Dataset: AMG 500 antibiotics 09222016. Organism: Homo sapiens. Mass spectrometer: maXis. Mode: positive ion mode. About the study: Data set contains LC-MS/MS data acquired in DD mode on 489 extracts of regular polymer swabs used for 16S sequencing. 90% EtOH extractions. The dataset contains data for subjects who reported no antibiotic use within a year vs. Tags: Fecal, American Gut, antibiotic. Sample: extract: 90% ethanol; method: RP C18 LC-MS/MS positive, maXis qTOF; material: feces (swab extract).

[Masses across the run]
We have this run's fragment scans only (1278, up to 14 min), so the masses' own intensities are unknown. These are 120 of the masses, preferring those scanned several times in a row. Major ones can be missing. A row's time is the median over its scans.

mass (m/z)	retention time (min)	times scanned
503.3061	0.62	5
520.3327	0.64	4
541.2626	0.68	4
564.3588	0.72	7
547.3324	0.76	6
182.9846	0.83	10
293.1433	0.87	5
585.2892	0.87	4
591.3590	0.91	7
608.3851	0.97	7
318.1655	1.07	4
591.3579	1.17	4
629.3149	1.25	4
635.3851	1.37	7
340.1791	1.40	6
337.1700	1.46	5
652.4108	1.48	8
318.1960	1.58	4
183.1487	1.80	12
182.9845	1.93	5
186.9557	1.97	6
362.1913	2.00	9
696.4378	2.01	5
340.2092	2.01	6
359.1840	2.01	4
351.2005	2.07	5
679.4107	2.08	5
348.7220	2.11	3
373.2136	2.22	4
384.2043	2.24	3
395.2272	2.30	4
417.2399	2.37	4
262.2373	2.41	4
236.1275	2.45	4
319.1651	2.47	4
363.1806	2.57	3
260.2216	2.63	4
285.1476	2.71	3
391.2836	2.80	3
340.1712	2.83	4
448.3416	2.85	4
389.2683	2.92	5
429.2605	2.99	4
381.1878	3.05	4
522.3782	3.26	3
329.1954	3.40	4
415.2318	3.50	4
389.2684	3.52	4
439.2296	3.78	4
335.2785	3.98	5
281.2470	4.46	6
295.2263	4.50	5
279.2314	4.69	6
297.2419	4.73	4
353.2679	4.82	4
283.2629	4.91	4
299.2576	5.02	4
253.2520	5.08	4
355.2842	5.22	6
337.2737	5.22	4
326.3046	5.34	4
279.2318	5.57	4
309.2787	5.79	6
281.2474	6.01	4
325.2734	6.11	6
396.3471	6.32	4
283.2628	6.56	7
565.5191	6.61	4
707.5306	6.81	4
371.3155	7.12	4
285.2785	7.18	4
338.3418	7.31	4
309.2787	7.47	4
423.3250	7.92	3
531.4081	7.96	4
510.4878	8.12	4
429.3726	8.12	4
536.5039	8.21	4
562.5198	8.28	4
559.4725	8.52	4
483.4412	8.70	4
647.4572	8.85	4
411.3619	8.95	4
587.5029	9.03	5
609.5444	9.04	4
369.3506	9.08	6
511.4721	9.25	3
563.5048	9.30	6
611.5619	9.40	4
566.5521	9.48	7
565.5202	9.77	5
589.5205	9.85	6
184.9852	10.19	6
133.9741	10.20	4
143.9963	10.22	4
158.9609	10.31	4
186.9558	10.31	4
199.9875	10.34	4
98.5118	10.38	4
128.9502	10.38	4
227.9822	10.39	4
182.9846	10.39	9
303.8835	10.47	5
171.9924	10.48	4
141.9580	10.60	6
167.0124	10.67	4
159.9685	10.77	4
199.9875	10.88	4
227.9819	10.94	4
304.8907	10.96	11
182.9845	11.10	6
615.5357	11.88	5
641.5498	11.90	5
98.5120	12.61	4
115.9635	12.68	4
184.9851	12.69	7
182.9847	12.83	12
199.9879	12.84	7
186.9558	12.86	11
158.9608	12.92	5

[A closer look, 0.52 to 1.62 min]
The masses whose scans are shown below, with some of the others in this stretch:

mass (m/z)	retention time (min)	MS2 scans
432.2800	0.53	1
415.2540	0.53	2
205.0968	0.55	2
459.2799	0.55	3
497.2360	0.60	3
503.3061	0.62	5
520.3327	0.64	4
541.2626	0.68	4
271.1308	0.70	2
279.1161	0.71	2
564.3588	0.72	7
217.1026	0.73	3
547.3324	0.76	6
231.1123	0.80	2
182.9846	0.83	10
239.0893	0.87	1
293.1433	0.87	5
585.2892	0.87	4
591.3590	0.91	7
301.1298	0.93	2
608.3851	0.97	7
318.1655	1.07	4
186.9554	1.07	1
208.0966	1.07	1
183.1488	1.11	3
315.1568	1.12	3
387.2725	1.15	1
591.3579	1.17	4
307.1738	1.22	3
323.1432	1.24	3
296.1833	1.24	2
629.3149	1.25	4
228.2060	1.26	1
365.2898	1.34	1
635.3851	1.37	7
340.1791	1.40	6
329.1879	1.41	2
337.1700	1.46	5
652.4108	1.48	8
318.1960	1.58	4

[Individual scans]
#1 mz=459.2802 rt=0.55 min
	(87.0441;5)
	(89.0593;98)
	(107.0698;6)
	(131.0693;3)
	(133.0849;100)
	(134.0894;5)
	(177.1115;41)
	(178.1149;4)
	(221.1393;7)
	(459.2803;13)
C20H42O11, [M+H]+: decaethylene glycol or an isomer (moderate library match). C(O)COCCOCCOCCOCCOCCOCCOCCOCCOCCO.
Fragment ions: 87.0441 C4H7O2+; 89.0593 C4H9O2+; 107.0698 C4H11O3+; 131.0693 C6H11O3+; 133.0849 C6H13O3+; 177.1115 C8H17O4+; 459.2803 C20H43O11+ precursor

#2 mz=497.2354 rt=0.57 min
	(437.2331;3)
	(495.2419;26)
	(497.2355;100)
Appears at about the same time as scan 1, and the two masses fit one molecule, C20H42O11, as [M+H]+ there and [M+K]+ here. The ion is then C20H42KO11+.

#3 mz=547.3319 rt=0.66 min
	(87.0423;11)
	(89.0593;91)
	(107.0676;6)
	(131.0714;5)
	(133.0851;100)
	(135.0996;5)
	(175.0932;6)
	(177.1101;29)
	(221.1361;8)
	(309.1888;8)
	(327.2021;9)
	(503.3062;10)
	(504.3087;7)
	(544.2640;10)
[M+H]+ of C24H50O13, probably dodecaethylene glycol, OCCOCCOCCOCCOCCOCCOCCOCCOCCOCCOCCOCCO. A better scan would help confirm this. (p = 0.77).
Fragment ions: 89.0593 C4H9O2+ (*CCOCCO); 133.0851 C6H13O3+ (*CCOCCOCCO); 309.1888 C14H29O7+ (*CCOCCOCCOCCOCCOCCOCCO); 503.3062 C22H47O12+ (C2H4O lost)
Chance of each structure for C24H50O13 [M+H]+: 0.77 dodecaethylene glycol, OCCOCCOCCOCCOCCOCCOCCOCCOCCOCCOCCOCCO; 0.06 OCCOCCOCCOCCOCCOCCCCOCCOCCOCCOCCOCCOO; 0.17 none of these

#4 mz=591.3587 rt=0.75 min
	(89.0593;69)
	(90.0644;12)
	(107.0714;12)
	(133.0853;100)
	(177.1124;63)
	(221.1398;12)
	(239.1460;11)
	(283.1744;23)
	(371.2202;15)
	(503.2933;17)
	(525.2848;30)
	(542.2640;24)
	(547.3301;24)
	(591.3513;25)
[M+H]+ of C26H54O14, probably HO-PEG13-OH, OCCOCCOCCOCCOCCOCCOCCOCCOCCOCCOCCOCCOCCO. (p = 0.85). Likely class: Organooxygen compounds.
Fragment ions: 89.0593 C4H9O2+ (*CCOCCO); 133.0853 C6H13O3+ (*CCOCCOCCO); 177.1124 C8H17O4+ (*CCOCCOCCOCCO); 283.1744 C12H27O7+ (*OCCOCCOCCOCCOCCOCCO); 547.3301 C24H51O13+ (C2H4O lost); 591.3513 C26H55O14+ precursor
Chance of each structure for C26H54O14 [M+H]+: 0.85 HO-PEG13-OH, OCCOCCOCCOCCOCCOCCOCCOCCOCCOCCOCCOCCOCCO; 0.15 none of these

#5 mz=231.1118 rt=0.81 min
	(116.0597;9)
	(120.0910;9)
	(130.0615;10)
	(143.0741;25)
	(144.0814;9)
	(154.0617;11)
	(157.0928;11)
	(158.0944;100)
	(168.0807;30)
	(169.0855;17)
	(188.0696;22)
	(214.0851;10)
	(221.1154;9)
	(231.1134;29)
Ion formula C13H15N2O2+; adduct and structure open. A better scan would help confirm this. Much of the strong signal is not assigned to this ion.

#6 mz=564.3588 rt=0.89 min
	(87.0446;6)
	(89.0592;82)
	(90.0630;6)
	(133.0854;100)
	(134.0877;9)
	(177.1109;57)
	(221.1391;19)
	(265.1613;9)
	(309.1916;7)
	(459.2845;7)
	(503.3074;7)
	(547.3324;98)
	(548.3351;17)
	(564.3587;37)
This mass peaks at the same time as that of scan 3, and the two masses fit one molecule, C24H50O13, as [M+H]+ there and [M+NH4]+ here. Level 3: C24H50O13 | [M+NH4]+ | dodecaethylene glycol or isomer | C(COCCO)OCCOCCOCCOCCOCCOCCOCCOCCOCCOCCO.
Fragment ions: 87.0446 C4H7O2+; 89.0592 C4H9O2+; 133.0854 C6H13O3+; 177.1109 C8H17O4+; 547.3324 C24H51O13+ (NH3 lost); 564.3587 C24H54NO13+ precursor

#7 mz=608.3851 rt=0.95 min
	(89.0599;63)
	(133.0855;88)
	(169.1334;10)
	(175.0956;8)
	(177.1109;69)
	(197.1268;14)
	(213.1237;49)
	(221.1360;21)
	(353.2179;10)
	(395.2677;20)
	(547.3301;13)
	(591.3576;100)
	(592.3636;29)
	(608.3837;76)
This mass peaks at the same time as that of scan 4, and the two masses fit one molecule, C26H54O14, as [M+H]+ there and [M+NH4]+ here. [M+NH4]+ of C26H54O14, probably HO-PEG13-OH, OCCOCCOCCOCCOCCOCCOCCOCCOCCOCCOCCOCCOCCO. (p = 0.83). Likely class: Organooxygen compounds.
Fragment ions: 89.0599 C4H9O2+ (*CCOCCO); 133.0855 C6H13O3+ (*CCOCCOCCO); 175.0956 C8H15O4+; 177.1109 C8H17O4+ (*CCOCCOCCOCCO); 547.3301 C24H51O13+ (*OCCOCCOCCOCCOCCOCCOCCOCCOCCOCCOCCOCCO); 591.3576 C26H55O14+ (NH3 lost); 608.3837 C26H58NO14+ precursor
Chance of each structure for C26H54O14 [M+NH4]+: 0.83 HO-PEG13-OH, OCCOCCOCCOCCOCCOCCOCCOCCOCCOCCOCCOCCOCCO; 0.17 none of these

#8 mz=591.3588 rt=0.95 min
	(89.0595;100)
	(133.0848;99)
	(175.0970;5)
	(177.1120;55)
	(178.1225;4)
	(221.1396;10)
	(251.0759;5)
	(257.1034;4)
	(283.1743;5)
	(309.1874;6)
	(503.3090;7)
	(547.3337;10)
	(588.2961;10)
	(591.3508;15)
[M+H]+ of C26H54O14, probably HO-PEG13-OH, OCCOCCOCCOCCOCCOCCOCCOCCOCCOCCOCCOCCOCCO. (p = 0.89).
Fragment ions: 89.0595 C4H9O2+ (*CCOCCO); 133.0848 C6H13O3+ (*CCOCCOCCO); 177.1120 C8H17O4+ (*CCOCCOCCOCCO); 251.0759 C9H15O8+; 283.1743 C12H27O7+ (*OCCOCCOCCOCCOCCOCCO); 591.3508 C26H55O14+ precursor
Chance of each structure for C26H54O14 [M+H]+: 0.89 HO-PEG13-OH, OCCOCCOCCOCCOCCOCCOCCOCCOCCOCCOCCOCCOCCO; 0.11 none of these

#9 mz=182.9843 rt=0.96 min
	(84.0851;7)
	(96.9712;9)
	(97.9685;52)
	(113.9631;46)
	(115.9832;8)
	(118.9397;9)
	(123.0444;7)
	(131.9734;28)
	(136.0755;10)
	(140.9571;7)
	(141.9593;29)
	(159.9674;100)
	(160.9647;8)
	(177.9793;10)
Likely inorganic or metal-containing ion. (p = 0.80)

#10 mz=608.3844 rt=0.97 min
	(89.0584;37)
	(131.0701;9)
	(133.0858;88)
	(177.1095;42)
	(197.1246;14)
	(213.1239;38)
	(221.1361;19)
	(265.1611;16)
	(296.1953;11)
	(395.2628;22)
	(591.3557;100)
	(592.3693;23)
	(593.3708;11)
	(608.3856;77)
This mass peaks at the same time as that of scan 4, and together they fit one molecule, C26H54O14, as [M+H]+ there and [M+NH4]+ here. [M+NH4]+ of C26H54O14, probably HO-PEG13-OH, OCCOCCOCCOCCOCCOCCOCCOCCOCCOCCOCCOCCOCCO. A better scan would help confirm this. (p = 0.79).
Fragment ions: 89.0584 C4H9O2+ (*CCOCCO); 131.0701 C6H11O3+; 133.0858 C6H13O3+ (*CCOCCOCCO); 591.3557 C26H55O14+ (NH3 lost); 608.3856 C26H58NO14+ precursor
Chance of each structure for C26H54O14 [M+NH4]+: 0.79 HO-PEG13-OH, OCCOCCOCCOCCOCCOCCOCCOCCOCCOCCOCCOCCOCCO; 0.21 none of these

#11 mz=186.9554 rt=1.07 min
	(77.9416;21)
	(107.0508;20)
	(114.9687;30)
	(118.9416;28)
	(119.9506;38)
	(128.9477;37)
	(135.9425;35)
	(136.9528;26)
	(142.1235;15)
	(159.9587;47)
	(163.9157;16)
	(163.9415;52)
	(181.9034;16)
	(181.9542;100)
Likely inorganic or metal-containing ion. (p = 0.65)

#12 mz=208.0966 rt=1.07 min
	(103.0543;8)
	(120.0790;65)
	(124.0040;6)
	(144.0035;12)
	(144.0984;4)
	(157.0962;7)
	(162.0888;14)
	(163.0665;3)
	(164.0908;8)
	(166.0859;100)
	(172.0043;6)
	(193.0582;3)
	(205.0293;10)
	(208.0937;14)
Likely formula C11H13NO3 ([M+H]+, ion C11H14NO3+). A better scan would help confirm this. (p = 0.84).
Fragment ions: 103.0543 C8H7+; 166.0859 C9H12NO2+ (C2H2O lost); 208.0937 C11H14NO3+ precursor
Chance of each structure for C11H13NO3 [M+H]+: 0.24 N-acetylphenylalanine, CC(=O)NC(Cc1ccccc1)C(=O)O; 0.76 none of these

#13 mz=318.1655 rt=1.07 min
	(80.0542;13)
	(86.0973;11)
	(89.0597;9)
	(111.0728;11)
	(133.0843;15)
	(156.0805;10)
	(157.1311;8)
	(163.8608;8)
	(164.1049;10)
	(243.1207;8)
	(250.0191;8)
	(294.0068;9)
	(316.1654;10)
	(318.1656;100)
Best ion formula, uncertain: C13H24N3O6+. The call may need more than this one scan.

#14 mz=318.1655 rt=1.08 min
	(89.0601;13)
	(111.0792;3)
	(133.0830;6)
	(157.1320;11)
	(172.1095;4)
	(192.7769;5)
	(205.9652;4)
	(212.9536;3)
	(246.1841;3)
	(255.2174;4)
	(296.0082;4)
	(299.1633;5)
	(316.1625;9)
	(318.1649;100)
Small ions: 89.0601 C4H9O2+.

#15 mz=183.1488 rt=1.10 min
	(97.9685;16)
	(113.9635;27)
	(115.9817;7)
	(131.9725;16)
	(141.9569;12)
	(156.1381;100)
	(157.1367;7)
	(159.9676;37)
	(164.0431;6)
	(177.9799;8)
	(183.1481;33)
Likely formula C10H18N2O ([M+H]+, ion C10H19N2O+).

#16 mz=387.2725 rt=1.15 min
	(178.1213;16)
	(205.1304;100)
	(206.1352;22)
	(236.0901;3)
Appears at about the same time as scan 15, and together they fit one molecule, C10H18N2O, as [M+H]+ there and [2M+Na]+ here. The ion is then C20H36N4NaO2+.
Fragment ions: 178.1213 C11H16NO+; 205.1304 C10H18N2NaO+

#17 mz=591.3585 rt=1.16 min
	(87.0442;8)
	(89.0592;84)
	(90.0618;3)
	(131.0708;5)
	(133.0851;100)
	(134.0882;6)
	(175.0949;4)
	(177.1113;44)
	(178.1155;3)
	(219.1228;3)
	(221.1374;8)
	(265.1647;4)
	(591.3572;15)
Neutral formula C26H54O14 ([M+H]+); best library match HO-PEG13-OH, SMILES OCCOCCOCCOCCOCCOCCOCCOCCOCCOCCOCCOCCOCCO.
Fragment ions: 87.0442 C4H7O2+; 89.0592 C4H9O2+ (*CCOCCO); 131.0708 C6H11O3+; 133.0851 C6H13O3+ (*CCOCCOCCO); 175.0949 C8H15O4+; 177.1113 C8H17O4+ (*CCOCCOCCOCCO); 221.1374 C10H21O5+ (*CCOCCOCCOCCOCCO); 265.1647 C12H25O6+ (*CCOCCOCCOCCOCCOCCO); 591.3572 C26H55O14+ precursor

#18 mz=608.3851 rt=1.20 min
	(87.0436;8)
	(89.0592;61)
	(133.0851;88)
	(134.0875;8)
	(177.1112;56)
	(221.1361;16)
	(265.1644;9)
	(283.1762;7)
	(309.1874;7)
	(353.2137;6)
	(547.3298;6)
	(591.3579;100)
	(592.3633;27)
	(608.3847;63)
This mass peaks at the same time as that of scan 4, and together they fit one molecule, C26H54O14, as [M+H]+ there and [M+NH4]+ here. [M+NH4]+ of C26H54O14, probably HO-PEG13-OH, OCCOCCOCCOCCOCCOCCOCCOCCOCCOCCOCCOCCOCCO. (p = 0.86).
Fragment ions: 87.0436 C4H7O2+; 89.0592 C4H9O2+ (*CCOCCO); 133.0851 C6H13O3+ (*CCOCCOCCO); 177.1112 C8H17O4+ (*CCOCCOCCOCCO); 265.1644 C12H25O6+ (*CCOCCOCCOCCOCCOCCO); 547.3298 C24H51O13+ (*OCCOCCOCCOCCOCCOCCOCCOCCOCCOCCOCCOCCO); 591.3579 C26H55O14+ (NH3 lost); 608.3847 C26H58NO14+ precursor
Chance of each structure for C26H54O14 [M+NH4]+: 0.86 HO-PEG13-OH, OCCOCCOCCOCCOCCOCCOCCOCCOCCOCCOCCOCCOCCO; 0.14 none of these

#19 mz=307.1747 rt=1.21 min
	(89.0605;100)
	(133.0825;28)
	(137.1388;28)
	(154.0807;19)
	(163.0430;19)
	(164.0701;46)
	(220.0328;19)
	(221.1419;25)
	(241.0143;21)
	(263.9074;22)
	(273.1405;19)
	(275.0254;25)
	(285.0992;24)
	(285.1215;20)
No confident match or formula.

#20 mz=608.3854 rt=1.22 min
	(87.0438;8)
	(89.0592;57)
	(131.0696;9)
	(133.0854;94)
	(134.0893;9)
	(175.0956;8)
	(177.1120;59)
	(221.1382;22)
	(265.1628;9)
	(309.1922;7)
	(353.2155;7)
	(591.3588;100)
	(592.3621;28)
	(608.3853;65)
This mass peaks at the same time as that of scan 4, and together they fit one molecule, C26H54O14, as [M+H]+ there and [M+NH4]+ here. [M+NH4]+ of C26H54O14, probably HO-PEG13-OH, OCCOCCOCCOCCOCCOCCOCCOCCOCCOCCOCCOCCOCCO. (p = 0.86). Likely class: Organooxygen compounds.
Fragment ions: 87.0438 C4H7O2+; 89.0592 C4H9O2+ (*CCOCCO); 131.0696 C6H11O3+; 133.0854 C6H13O3+ (*CCOCCOCCO); 175.0956 C8H15O4+; 177.1120 C8H17O4+ (*CCOCCOCCOCCO); 221.1382 C10H21O5+ (*CCOCCOCCOCCOCCO); 265.1628 C12H25O6+ (*CCOCCOCCOCCOCCOCCO); 591.3588 C26H55O14+ (NH3 lost); 608.3853 C26H58NO14+ precursor
Chance of each structure for C26H54O14 [M+NH4]+: 0.86 HO-PEG13-OH, OCCOCCOCCOCCOCCOCCOCCOCCOCCOCCOCCOCCOCCO; 0.14 none of these

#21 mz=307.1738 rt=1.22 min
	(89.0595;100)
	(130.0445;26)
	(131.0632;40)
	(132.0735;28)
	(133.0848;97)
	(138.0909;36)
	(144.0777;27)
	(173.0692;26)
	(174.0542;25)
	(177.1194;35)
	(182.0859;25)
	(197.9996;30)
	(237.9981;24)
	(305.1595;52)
Small ions: 138.0909 C8H12NO+, 89.0595 C4H9O2+. Tentative formulas, best first: C14H27O7+, score 0.08.

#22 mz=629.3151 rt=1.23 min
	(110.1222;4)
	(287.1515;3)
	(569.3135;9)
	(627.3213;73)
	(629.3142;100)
Appears at about the same time as scan 17, and together they fit one molecule, C26H54O14, as [M+H]+ there and [M+K]+ here. The ion is then C26H54KO14+.

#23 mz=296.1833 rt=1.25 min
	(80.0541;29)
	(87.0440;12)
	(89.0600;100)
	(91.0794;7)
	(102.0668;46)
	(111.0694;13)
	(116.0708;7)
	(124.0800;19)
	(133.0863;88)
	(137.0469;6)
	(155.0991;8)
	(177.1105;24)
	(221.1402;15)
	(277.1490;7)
Small ions: 116.0708 C5H10NO2+, 89.0600 C4H9O2+, 87.0440 C4H7O2+.

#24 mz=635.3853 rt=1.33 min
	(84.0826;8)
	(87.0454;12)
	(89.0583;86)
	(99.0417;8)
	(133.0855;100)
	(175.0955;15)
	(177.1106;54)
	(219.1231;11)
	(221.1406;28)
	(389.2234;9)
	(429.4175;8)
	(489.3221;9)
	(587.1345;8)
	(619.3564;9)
[M+H]+ of C28H58O15, probably HO-PEG14-OH, OCCOCCOCCOCCOCCOCCOCCOCCOCCOCCOCCOCCOCCOCCO. (p = 0.85). Likely class: Organooxygen compounds.
Fragment ions: 133.0855 C6H13O3+ (*CCOCCOCCO); 175.0955 C8H15O4+; 177.1106 C8H17O4+ (*CCOCCOCCOCCO)
Chance of each structure for C28H58O15 [M+H]+: 0.85 HO-PEG14-OH, OCCOCCOCCOCCOCCOCCOCCOCCOCCOCCOCCOCCOCCOCCO; 0.15 none of these

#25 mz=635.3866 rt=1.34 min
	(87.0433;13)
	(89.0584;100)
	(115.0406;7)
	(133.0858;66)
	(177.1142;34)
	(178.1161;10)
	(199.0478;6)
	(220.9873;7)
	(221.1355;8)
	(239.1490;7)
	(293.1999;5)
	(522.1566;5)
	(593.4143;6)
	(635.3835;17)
[M+H]+ of C28H58O15, probably HO-PEG14-OH, OCCOCCOCCOCCOCCOCCOCCOCCOCCOCCOCCOCCOCCOCCO. A better scan would help confirm this. (p = 0.79).
Fragment ions: 87.0433 C4H7O2+; 89.0584 C4H9O2+ (*CCOCCO); 133.0858 C6H13O3+ (*CCOCCOCCO); 239.1490 C10H23O6+ (*OCCOCCOCCOCCOCCO); 635.3835 C28H59O15+ precursor
Chance of each structure for C28H58O15 [M+H]+: 0.79 HO-PEG14-OH, OCCOCCOCCOCCOCCOCCOCCOCCOCCOCCOCCOCCOCCOCCO; 0.21 none of these

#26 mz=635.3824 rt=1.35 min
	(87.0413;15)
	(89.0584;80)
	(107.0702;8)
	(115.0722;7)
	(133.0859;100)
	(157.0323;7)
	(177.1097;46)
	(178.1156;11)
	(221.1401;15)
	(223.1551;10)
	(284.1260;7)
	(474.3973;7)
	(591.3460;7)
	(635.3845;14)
[M+H]+ of C28H58O15, probably HO-PEG14-OH, OCCOCCOCCOCCOCCOCCOCCOCCOCCOCCOCCOCCOCCOCCO. (p = 0.79). Likely class: Organooxygen compounds. A better scan would help confirm this.
Fragment ions: 89.0584 C4H9O2+ (*CCOCCO); 107.0702 C4H11O3+ (*OCCOCCO); 133.0859 C6H13O3+ (*CCOCCOCCO); 635.3845 C28H59O15+ precursor
Chance of each structure for C28H58O15 [M+H]+: 0.79 HO-PEG14-OH, OCCOCCOCCOCCOCCOCCOCCOCCOCCOCCOCCOCCOCCOCCO; 0.21 none of these

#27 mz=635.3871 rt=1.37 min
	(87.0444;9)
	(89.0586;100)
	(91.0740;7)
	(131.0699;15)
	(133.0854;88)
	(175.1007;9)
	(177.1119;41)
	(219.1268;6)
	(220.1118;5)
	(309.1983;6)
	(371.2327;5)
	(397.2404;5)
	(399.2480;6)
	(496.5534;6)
Tentatively HO-PEG14-OH, OCCOCCOCCOCCOCCOCCOCCOCCOCCOCCOCCOCCOCCOCCO (C28H58O15, [M+H]+). (p = 0.56). Likely class: Organooxygen compounds. A better scan would help confirm this.
Fragment ions: 87.0444 C4H7O2+; 89.0586 C4H9O2+; 131.0699 C6H11O3+; 133.0854 C6H13O3+; 177.1119 C8H17O4+; 397.2404 C18H37O9+
Chance of each structure for C28H58O15 [M+H]+: 0.56 HO-PEG14-OH, OCCOCCOCCOCCOCCOCCOCCOCCOCCOCCOCCOCCOCCOCCO; 0.44 none of these

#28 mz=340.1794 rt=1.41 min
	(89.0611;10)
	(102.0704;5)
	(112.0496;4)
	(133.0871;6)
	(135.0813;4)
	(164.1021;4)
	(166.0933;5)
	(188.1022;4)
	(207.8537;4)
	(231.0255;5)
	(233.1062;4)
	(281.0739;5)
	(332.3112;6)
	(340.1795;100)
Small ions: 112.0496 C4H6N3O+.

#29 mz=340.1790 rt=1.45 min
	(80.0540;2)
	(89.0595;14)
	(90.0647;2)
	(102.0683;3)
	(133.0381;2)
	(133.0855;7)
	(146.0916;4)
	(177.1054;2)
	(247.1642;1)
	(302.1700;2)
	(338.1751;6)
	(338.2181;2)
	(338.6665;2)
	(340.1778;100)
Small ions: 146.0916 C5H12N3O2+, 133.0855 C6H13O3+, 89.0595 C4H9O2+.

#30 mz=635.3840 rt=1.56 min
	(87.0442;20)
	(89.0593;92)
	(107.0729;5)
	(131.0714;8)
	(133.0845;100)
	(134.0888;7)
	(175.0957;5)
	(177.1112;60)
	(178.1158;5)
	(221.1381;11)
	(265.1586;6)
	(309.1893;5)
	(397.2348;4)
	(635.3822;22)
[M+H]+ of C28H58O15, probably HO-PEG14-OH, OCCOCCOCCOCCOCCOCCOCCOCCOCCOCCOCCOCCOCCOCCO. (p = 0.79). Likely class: Organooxygen compounds.
Fragment ions: 87.0442 C4H7O2+; 89.0593 C4H9O2+ (*CCOCCO); 133.0845 C6H13O3+ (*CCOCCOCCO); 175.0957 C8H15O4+; 177.1112 C8H17O4+ (*CCOCCOCCOCCO); 221.1381 C10H21O5+ (*CCOCCOCCOCCOCCO); 265.1586 C19H21O+; 309.1893 C14H29O7+ (*CCOCCOCCOCCOCCOCCOCCO); 635.3822 C28H59O15+ precursor
Chance of each structure for C28H58O15 [M+H]+: 0.79 HO-PEG14-OH, OCCOCCOCCOCCOCCOCCOCCOCCOCCOCCOCCOCCOCCOCCO; 0.21 none of these

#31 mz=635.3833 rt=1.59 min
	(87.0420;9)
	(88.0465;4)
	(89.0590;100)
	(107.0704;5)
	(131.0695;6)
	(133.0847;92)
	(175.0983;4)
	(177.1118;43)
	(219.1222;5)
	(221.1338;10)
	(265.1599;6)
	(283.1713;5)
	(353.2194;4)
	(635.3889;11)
[M+H]+ of C28H58O15, probably HO-PEG14-OH, OCCOCCOCCOCCOCCOCCOCCOCCOCCOCCOCCOCCOCCOCCO. (p = 0.80).
Fragment ions: 89.0590 C4H9O2+ (*CCOCCO); 107.0704 C4H11O3+ (*OCCOCCO); 131.0695 C6H11O3+; 133.0847 C6H13O3+ (*CCOCCOCCO); 177.1118 C8H17O4+ (*CCOCCOCCOCCO); 219.1222 C10H19O5+; 635.3889 C28H59O15+ precursor
Chance of each structure for C28H58O15 [M+H]+: 0.80 HO-PEG14-OH, OCCOCCOCCOCCOCCOCCOCCOCCOCCOCCOCCOCCOCCOCCO; 0.20 none of these

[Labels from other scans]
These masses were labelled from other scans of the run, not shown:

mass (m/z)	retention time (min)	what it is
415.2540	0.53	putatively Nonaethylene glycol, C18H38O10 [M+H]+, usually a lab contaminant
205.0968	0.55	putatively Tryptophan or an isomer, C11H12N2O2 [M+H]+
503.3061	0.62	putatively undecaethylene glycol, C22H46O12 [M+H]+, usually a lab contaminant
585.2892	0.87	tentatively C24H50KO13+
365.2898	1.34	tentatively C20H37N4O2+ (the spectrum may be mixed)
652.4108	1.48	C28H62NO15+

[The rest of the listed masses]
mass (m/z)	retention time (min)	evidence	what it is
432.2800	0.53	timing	probably [M+NH4]+ of the molecule that gives 415.2540 (putatively Nonaethylene glycol), usually a lab contaminant
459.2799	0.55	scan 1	tentatively decaethylene glycol or an isomer, C20H42O11 [M+H]+, usually a lab contaminant
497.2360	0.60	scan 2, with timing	probably [M+K]+ of the molecule that gives 459.2799 (tentatively decaethylene glycol or an isomer), usually a lab contaminant
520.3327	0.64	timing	probably [M+NH4]+ of the molecule that gives 503.3061 (putatively undecaethylene glycol), usually a lab contaminant
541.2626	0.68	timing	probably [M+K]+ of the molecule that gives 503.3061 (putatively undecaethylene glycol), usually a lab contaminant
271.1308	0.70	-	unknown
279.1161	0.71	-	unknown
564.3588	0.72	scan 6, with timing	probably [M+NH4]+ of the molecule that gives 547.3324 (likely dodecaethylene glycol), usually a lab contaminant
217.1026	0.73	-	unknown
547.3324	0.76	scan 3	likely dodecaethylene glycol, C24H50O13 [M+H]+, usually a lab contaminant
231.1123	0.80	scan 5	probably C13H15N2O2+ (the spectrum may be mixed)
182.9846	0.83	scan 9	probably an inorganic or metal-containing ion
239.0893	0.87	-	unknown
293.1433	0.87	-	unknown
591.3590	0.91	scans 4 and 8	likely HO-PEG13-OH, C26H54O14 [M+H]+, usually a lab contaminant
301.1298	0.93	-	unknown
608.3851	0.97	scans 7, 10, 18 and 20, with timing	probably [M+NH4]+ of the molecule that gives 591.3590 (likely HO-PEG13-OH), usually a lab contaminant
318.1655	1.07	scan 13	tentatively C13H24N3O6+
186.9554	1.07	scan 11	probably an inorganic or metal-containing ion
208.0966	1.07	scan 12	probably C11H13NO3 [M+H]+
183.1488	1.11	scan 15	probably C10H18N2O [M+H]+
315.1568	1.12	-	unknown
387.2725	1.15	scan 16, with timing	probably [2M+Na]+ of the molecule that gives 183.1488 (C10H18N2O)
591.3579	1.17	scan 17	putatively HO-PEG13-OH, C26H54O14 [M+H]+, usually a lab contaminant
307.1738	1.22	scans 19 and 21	unknown
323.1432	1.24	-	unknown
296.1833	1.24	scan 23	unknown
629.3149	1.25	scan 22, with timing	probably [M+K]+ of the molecule that gives 591.3579 (putatively HO-PEG13-OH), usually a lab contaminant
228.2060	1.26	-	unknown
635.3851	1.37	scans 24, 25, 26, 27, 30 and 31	likely HO-PEG14-OH, C28H58O15 [M+H]+, usually a lab contaminant
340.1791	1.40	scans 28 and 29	unknown
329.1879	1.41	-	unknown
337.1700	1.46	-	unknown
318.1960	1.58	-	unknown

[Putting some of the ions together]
- At 0.53 min, 2 masses probably come from one molecule, putatively Nonaethylene glycol (C18H38O10), usually a lab contaminant: 415.2540 [M+H]+ and 432.2800 [M+NH4]+.
- At 0.55 min, 2 masses probably come from one molecule, tentatively decaethylene glycol or an isomer (C20H42O11), usually a lab contaminant: 459.2799 [M+H]+ and 497.2360 [M+K]+.
- At 0.62 min, 3 masses probably come from one molecule, putatively undecaethylene glycol (C22H46O12), usually a lab contaminant: 503.3061 [M+H]+, 520.3327 [M+NH4]+ and 541.2626 [M+K]+.
- At 0.76 min, 2 masses probably come from one molecule, likely dodecaethylene glycol (C24H50O13), usually a lab contaminant: 547.3324 [M+H]+ and 564.3588 [M+NH4]+.
- At 0.91 min, 2 masses probably come from one molecule, likely HO-PEG13-OH (C26H54O14), usually a lab contaminant: 591.3590 [M+H]+ and 608.3851 [M+NH4]+.
- At 1.11 min, 2 masses probably come from one molecule, C10H18N2O: 183.1488 [M+H]+ and 387.2725 [2M+Na]+.
- At 1.17 min, 2 masses probably come from one molecule, putatively HO-PEG13-OH (C26H54O14), usually a lab contaminant: 591.3579 [M+H]+ and 629.3149 [M+K]+.